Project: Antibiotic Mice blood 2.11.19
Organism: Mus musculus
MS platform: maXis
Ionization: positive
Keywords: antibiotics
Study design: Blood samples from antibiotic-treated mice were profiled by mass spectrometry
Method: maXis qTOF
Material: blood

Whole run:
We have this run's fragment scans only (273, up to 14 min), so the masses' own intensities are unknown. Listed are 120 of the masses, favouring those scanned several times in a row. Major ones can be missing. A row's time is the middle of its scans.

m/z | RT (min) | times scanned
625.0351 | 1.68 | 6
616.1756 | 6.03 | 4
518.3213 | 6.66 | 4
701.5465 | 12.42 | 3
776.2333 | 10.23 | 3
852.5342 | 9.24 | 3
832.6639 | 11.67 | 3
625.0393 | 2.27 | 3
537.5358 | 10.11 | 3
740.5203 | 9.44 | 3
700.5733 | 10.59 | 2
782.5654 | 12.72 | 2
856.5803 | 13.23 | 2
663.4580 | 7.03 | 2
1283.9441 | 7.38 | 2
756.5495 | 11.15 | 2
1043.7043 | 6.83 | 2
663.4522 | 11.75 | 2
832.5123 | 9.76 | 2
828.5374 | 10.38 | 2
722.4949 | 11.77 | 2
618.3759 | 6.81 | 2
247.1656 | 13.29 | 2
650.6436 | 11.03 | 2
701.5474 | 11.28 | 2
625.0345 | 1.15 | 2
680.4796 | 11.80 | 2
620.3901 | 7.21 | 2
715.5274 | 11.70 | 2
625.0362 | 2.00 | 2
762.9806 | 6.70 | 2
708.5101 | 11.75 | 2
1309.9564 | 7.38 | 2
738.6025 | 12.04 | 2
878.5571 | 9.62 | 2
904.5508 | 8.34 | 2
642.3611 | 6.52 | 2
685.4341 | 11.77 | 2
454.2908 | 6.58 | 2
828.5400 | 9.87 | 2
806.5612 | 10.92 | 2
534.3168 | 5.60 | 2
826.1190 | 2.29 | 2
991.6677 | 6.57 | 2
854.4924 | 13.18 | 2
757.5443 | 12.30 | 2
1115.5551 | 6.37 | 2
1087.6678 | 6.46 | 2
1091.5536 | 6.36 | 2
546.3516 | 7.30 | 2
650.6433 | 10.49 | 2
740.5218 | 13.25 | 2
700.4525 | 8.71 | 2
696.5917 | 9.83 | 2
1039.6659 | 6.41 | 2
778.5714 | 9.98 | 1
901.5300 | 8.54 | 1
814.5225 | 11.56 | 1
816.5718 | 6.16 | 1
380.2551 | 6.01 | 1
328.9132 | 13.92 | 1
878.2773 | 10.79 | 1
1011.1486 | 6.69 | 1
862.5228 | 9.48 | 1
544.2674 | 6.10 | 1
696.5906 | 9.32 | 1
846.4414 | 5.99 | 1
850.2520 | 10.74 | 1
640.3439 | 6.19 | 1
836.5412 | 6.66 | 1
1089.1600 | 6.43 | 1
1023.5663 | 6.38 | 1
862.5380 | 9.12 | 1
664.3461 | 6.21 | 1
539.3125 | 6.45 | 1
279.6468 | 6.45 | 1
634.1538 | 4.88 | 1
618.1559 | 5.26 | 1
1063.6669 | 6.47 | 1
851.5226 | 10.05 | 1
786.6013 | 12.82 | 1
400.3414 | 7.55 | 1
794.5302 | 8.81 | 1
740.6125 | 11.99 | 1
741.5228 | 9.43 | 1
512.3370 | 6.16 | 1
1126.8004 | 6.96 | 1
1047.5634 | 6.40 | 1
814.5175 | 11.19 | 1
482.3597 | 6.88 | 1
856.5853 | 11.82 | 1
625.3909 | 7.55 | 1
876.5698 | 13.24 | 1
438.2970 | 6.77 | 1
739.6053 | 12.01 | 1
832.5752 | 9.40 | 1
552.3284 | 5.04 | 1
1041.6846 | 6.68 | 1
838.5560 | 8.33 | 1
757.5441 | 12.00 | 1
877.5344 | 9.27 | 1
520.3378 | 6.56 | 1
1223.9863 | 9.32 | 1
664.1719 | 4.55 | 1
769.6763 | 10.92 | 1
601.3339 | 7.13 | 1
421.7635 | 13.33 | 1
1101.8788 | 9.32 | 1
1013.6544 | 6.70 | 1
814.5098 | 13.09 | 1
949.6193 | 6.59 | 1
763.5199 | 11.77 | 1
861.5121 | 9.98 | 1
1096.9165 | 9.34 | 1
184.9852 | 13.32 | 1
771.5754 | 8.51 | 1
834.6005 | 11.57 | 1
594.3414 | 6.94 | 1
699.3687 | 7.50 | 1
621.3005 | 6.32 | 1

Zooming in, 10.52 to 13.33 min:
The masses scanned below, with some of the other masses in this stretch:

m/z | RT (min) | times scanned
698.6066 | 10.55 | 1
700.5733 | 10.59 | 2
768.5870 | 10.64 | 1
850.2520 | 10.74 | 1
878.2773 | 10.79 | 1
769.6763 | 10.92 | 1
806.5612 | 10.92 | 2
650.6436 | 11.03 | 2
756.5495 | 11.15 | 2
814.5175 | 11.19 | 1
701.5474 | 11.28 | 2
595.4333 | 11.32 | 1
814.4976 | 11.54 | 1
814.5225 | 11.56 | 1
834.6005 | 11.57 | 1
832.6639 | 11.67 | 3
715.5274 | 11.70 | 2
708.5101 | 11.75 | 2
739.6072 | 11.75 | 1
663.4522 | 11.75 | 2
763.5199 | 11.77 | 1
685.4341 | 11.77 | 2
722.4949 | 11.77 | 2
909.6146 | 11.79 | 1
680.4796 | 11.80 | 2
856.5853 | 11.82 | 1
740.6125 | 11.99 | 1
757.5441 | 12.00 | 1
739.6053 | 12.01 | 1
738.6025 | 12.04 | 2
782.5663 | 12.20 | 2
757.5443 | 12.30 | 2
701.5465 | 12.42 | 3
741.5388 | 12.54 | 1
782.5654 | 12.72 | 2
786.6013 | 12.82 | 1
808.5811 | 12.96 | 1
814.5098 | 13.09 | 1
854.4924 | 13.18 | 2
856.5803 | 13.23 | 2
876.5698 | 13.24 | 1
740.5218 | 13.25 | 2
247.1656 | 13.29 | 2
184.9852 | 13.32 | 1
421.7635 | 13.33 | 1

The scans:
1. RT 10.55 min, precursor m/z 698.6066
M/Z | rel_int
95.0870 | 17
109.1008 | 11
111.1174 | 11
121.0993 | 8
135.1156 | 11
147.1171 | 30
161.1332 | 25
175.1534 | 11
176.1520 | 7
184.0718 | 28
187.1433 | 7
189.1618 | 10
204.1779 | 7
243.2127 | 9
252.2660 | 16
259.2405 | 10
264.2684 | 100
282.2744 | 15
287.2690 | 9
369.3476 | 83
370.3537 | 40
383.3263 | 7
Ion formula probably C45H80NO4+. A better scan would help confirm this. (p = 0.69).
Annotated peaks:
- 109.1008: C8H13+
- 111.1174: C8H15+
- 135.1156: C10H15+
- 147.1171: C11H15+
- 161.1332: C12H17+
- 189.1618: C14H21+
- 252.2660: C17H34N+
- 259.2405: C19H31+
- 264.2684: C18H34N+
- 369.3476: C27H45+

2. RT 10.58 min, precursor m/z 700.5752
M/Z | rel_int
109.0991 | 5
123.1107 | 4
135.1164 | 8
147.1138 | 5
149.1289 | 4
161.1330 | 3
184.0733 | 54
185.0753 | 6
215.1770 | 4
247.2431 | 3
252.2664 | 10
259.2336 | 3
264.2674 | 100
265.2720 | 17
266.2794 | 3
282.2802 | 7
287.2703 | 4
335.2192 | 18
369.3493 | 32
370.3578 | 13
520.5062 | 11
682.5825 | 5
Level 3: HexCer 18:1;O2/16:0 | C40H77NO8 | [M+H]+.
Annotated peaks:
- 135.1164: C10H15+
- 252.2664: C17H34N+
- 264.2674: C18H34N+
- 282.2802: C18H36NO+
- 335.2192: C20H31O4+
- 369.3493: C27H45+
- 520.5062: C34H66NO2+ loss of C6H12O6

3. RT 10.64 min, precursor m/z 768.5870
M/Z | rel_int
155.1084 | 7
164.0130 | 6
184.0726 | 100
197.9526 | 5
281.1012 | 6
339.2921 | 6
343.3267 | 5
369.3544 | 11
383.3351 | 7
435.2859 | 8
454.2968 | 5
[M+H]+ of PC O-36:4, C44H82NO7P (rule-based lipid annotation).
Annotated peaks:
- 435.2859: C22H44O6P+

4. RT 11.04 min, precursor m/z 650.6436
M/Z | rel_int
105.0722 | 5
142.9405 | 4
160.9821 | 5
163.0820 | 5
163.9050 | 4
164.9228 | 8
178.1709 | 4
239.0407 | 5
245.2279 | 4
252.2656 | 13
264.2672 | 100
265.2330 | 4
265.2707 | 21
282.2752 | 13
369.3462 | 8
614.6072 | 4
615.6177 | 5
[M+H]+ of Cer 18:1;O2/24:0, C42H83NO3 (rule-based lipid annotation).
Annotated peaks:
- 264.2672: C18H34N+

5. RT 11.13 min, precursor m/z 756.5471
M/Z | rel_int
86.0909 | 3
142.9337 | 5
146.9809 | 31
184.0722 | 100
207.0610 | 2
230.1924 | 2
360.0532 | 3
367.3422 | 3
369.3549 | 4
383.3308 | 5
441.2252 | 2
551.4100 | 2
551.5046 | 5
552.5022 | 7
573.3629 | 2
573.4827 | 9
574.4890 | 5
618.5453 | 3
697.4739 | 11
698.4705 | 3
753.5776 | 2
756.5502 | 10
C42H79NO8P+; most likely C42H78NO8P as [M+H]+. No structure assigned. A better scan would help confirm this. (p = 0.89).
Annotated peaks:
- 383.3308: C27H43O+
- 551.5046: C35H67O4+
- 697.4739: C39H70O8P+ loss of C3H9N
- 756.5502: precursor

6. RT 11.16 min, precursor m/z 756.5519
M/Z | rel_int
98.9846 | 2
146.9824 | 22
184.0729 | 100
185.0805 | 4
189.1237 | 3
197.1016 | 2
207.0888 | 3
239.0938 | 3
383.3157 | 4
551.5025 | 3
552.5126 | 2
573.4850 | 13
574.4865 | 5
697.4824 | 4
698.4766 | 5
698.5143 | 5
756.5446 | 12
C42H79NO8P+; most likely C42H78NO8P as [M+H]+. No structure assigned. (p = 0.92). Likely class: Glycerophospholipids.
Annotated peaks:
- 185.0805: C9H13O4+
- 573.4850: C37H65O4+ loss of C5H14NO4P
- 697.4824: C39H70O8P+ loss of C3H9N
- 698.4766: C38H69NO8P+ loss of C4H10
- 698.5143: C39H73NO7P+ loss of C3H6O
- 756.5446: precursor

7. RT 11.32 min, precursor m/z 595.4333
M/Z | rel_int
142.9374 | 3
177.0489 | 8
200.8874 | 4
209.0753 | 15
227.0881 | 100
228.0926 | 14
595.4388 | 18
Ion formula probably C36H60NaO5+. (p = 0.59).
Annotated peaks:
- 227.0881: C9H16NaO5+
- 595.4388: precursor

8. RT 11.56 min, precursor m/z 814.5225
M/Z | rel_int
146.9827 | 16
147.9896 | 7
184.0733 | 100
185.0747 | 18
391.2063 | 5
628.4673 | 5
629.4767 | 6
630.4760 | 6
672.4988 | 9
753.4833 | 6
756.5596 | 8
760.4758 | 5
Ion formula probably C43H77NO11P+. (p = 0.68). Likely class: Glycerophospholipids.
Annotated peaks:
- 146.9827: C4H4O4P+
- 760.4758: C39H71NO11P+ loss of C4H6

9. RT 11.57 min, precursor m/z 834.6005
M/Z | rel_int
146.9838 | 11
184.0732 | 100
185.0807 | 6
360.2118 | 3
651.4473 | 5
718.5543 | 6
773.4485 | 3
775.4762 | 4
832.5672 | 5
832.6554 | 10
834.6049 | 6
C48H85NO8P+; most likely C48H84NO8P as [M+H]+. No structure assigned. (p = 0.84).
Annotated peaks:
- 146.9838: C4H4O4P+
- 185.0807: C9H13O4+
- 834.6049: precursor

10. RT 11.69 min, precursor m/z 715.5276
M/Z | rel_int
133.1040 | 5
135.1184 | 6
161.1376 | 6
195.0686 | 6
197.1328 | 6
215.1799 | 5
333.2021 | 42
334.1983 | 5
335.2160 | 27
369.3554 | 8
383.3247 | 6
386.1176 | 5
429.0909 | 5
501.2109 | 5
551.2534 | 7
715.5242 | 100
Tentative formulas, best first: C39H75N2O7S+ 0.09. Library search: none.

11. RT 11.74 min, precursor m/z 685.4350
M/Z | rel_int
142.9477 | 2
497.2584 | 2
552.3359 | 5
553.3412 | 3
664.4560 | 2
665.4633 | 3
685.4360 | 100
[M+Na]+ of C42H63O4P, probably Tris(2,4-di-tert-butylphenyl)phosphate, CC(C)(C)c1ccc(OP(=O)(Oc2ccc(C(C)(C)C)cc2C(C)(C)C)Oc2ccc(C(C)(C)C)cc2C(C)(C)C)c(C(C)(C)C)c1. Another ion of the same compound would help confirm this. (p = 0.75)

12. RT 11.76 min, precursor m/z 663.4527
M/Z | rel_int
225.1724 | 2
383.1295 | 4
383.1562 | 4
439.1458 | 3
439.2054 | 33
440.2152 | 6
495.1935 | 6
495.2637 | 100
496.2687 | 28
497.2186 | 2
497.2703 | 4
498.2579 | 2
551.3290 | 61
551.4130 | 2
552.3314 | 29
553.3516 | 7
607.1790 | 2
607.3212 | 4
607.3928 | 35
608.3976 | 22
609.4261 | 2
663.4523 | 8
Elutes with scan 11, and the two masses fit one molecule, C42H63O4P, as [M+Na]+ there and [M+H]+ here. [M+H]+, C42H63O4P, CC(C)(C)c1ccc(OP(=O)(Oc2ccc(C(C)(C)C)cc2C(C)(C)C)Oc2ccc(C(C)(C)C)cc2C(C)(C)C)c(C(C)(C)C)c1, Tris(2,4-di-tert-butylphenyl)phosphate [level 2].
Annotated peaks:
- 439.2054: C26H32O4P+
- 495.2637: C30H40O4P+ loss of C12H24
- 551.3290: C34H48O4P+ loss of C8H16
- 607.3928: C38H56O4P+ loss of C4H8
- 663.4523: precursor

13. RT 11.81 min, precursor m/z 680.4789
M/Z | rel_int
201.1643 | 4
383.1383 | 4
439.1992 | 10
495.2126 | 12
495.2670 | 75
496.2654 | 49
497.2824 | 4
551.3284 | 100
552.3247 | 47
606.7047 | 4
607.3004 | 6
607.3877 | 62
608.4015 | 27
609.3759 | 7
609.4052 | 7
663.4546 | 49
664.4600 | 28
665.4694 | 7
Comes out with scan 11, and together they fit one molecule, C42H63O4P, as [M+Na]+ there and [M+NH4]+ here. That would make the ion C42H67NO4P+.
Annotated peaks:
- 439.1992: C26H32O4P+
- 495.2670: C30H40O4P+ loss of C12H27N
- 551.3284: C34H48O4P+ loss of C8H19N
- 552.3247: C33H47NO4P+ loss of C9H20
- 607.3877: C38H56O4P+ loss of C4H11N
- 663.4546: C42H64O4P+ loss of NH3

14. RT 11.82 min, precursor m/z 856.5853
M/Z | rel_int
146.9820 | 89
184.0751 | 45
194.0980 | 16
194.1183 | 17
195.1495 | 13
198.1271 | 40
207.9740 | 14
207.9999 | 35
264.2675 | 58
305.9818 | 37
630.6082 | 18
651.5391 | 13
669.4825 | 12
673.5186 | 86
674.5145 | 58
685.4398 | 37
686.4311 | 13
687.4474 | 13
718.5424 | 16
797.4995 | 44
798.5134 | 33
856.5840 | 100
Ion formula probably C48H84NNaO8P+. (p = 0.56).
Annotated peaks:
- 146.9820: C2H5NaO4P+
- 194.1183: C11H16NO2+
- 198.1271: C14H16N+

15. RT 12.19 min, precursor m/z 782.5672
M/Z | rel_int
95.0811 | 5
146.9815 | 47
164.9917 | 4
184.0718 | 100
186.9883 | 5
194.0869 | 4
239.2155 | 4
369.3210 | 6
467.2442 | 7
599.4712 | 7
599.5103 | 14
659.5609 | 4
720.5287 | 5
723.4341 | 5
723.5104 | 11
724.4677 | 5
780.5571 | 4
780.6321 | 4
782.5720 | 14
Tentatively the lipid PC 36:4 (C44H80NO8P, [M+H]+). (p = 0.68).
Annotated peaks:
- 720.5287: C42H75NO6P+ loss of C2H6O2
- 782.5720: precursor

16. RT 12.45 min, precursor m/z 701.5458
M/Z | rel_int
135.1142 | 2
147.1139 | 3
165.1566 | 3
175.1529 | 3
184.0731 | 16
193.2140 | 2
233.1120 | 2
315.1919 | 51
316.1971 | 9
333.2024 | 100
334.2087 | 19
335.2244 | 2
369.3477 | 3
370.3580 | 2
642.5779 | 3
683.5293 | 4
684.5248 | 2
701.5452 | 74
C45H74NaO4+; most likely C45H74O4 as [M+Na]+. No structure assigned. A better scan would help confirm this. (p = 0.72).
Annotated peaks:
- 315.1919: C18H28NaO3+
- 701.5452: precursor

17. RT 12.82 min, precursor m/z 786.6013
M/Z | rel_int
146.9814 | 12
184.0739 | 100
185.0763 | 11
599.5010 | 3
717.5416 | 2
Composition C44H85NO8P+; not identified further. (p = 1.00)

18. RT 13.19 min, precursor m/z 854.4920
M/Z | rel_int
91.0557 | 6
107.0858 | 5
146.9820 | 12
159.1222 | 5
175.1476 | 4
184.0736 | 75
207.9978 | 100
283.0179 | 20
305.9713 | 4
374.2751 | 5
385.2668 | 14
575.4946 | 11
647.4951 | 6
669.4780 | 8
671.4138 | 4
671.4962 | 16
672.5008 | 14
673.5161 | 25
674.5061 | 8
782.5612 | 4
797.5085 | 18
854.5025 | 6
Probably PS 40:8, C46H74NO10P, as [M+Na]+. A better scan would help confirm this. (p = 0.70).
Annotated peaks:
- 107.0858: C8H11+
- 146.9820: C2H5NaO4P+
- 175.1476: C13H19+
- 207.9978: C3H8NNaO6P+
- 283.0179: C6H13NaO9P+

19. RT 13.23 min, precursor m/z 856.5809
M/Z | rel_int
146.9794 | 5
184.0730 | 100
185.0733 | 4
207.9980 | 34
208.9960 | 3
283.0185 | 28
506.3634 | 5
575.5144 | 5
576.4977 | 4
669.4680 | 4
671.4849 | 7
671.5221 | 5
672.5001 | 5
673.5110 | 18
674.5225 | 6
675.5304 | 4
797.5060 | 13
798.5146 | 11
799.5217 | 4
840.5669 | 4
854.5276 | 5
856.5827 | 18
C50H83NO8P+; most likely C50H82NO8P as [M+H]+. No structure assigned. (p = 0.76).
Annotated peaks:
- 797.5060: C47H74O8P+ loss of C3H9N
- 856.5827: precursor

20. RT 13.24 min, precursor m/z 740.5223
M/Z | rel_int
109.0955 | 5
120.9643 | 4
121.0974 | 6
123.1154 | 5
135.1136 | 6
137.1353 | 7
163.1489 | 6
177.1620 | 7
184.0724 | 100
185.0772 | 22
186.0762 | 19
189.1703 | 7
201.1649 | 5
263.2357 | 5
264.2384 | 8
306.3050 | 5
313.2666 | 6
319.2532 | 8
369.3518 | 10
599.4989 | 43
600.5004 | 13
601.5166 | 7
Composition C41H75NO8P+; not identified further. (p = 0.99).
Annotated peaks:
- 123.1154: C9H15+
- 163.1489: C12H19+
- 177.1620: C13H21+
- 201.1649: C15H21+
- 263.2357: C18H31O+
- 369.3518: C27H45+
- 599.4989: C39H67O4+ loss of C2H8NO4P
- 601.5166: C39H69O4+ loss of C2H6NO4P

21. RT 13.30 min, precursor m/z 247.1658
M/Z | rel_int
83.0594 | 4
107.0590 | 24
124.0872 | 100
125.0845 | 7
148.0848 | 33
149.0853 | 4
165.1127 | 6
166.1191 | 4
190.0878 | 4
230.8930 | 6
Ion formula probably C12H19N6+. (p = 0.74).
Annotated peaks:
- 107.0590: C6H7N2+ loss of C6H12N4
- 124.0872: C6H10N3+ loss of C6H9N3
- 165.1127: C8H13N4+ loss of C4H6N2

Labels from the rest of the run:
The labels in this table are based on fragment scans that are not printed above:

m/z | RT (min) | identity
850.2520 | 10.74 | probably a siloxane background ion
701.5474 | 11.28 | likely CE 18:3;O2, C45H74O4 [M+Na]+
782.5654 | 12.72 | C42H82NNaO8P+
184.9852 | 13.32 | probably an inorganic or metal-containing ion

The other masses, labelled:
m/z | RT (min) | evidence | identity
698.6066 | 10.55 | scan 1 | tentatively C45H80NO4+
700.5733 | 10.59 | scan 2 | HexCer 18:1;O2/16:0, C40H77NO8 [M+H]+
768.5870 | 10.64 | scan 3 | PC O-36:4, C44H82NO7P [M+H]+
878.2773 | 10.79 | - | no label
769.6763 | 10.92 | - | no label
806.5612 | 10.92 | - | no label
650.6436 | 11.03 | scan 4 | Cer 18:1;O2/24:0, C42H83NO3 [M+H]+
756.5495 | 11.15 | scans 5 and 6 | probably C42H78NO8P [M+H]+
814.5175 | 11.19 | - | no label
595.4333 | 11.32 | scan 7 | tentatively C36H60NaO5+
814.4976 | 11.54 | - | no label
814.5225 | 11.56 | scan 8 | tentatively C43H77NO11P+
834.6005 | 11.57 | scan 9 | probably C48H84NO8P [M+H]+
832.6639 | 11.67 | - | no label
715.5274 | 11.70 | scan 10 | no label
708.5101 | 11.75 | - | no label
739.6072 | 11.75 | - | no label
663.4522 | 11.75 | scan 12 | putatively Tris(2,4-di-tert-butylphenyl)phosphate, C42H63O4P [M+H]+, usually a lab contaminant
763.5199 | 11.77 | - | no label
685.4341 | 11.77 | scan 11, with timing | probably [M+Na]+ of the molecule that gives 663.4522 (putatively Tris(2,4-di-tert-butylphenyl)phosphate), usually a lab contaminant
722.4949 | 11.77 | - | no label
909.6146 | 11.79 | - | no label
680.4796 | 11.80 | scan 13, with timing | probably [M+NH4]+ of the molecule that gives 663.4522 (putatively Tris(2,4-di-tert-butylphenyl)phosphate), usually a lab contaminant
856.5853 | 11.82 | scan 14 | tentatively C48H84NNaO8P+
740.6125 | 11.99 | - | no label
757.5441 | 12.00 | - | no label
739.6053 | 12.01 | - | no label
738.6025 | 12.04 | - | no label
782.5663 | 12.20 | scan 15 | tentatively PC 36:4, C44H80NO8P [M+H]+
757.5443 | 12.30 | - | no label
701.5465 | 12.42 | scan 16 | probably C45H74O4 [M+Na]+
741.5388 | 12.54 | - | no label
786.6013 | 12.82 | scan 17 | C44H85NO8P+
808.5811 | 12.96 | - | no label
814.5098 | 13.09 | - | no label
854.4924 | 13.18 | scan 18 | likely PS 40:8, C46H74NO10P [M+Na]+
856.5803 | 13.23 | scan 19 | probably C50H82NO8P [M+H]+
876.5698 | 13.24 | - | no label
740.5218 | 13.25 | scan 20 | C41H75NO8P+
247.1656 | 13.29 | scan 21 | tentatively C12H19N6+
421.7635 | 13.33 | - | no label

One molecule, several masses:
- At 11.75 min, 3 masses probably come from one molecule, putatively Tris(2,4-di-tert-butylphenyl)phosphate (C42H63O4P), usually a lab contaminant: 663.4522 [M+H]+, 685.4341 [M+Na]+ and 680.4796 [M+NH4]+.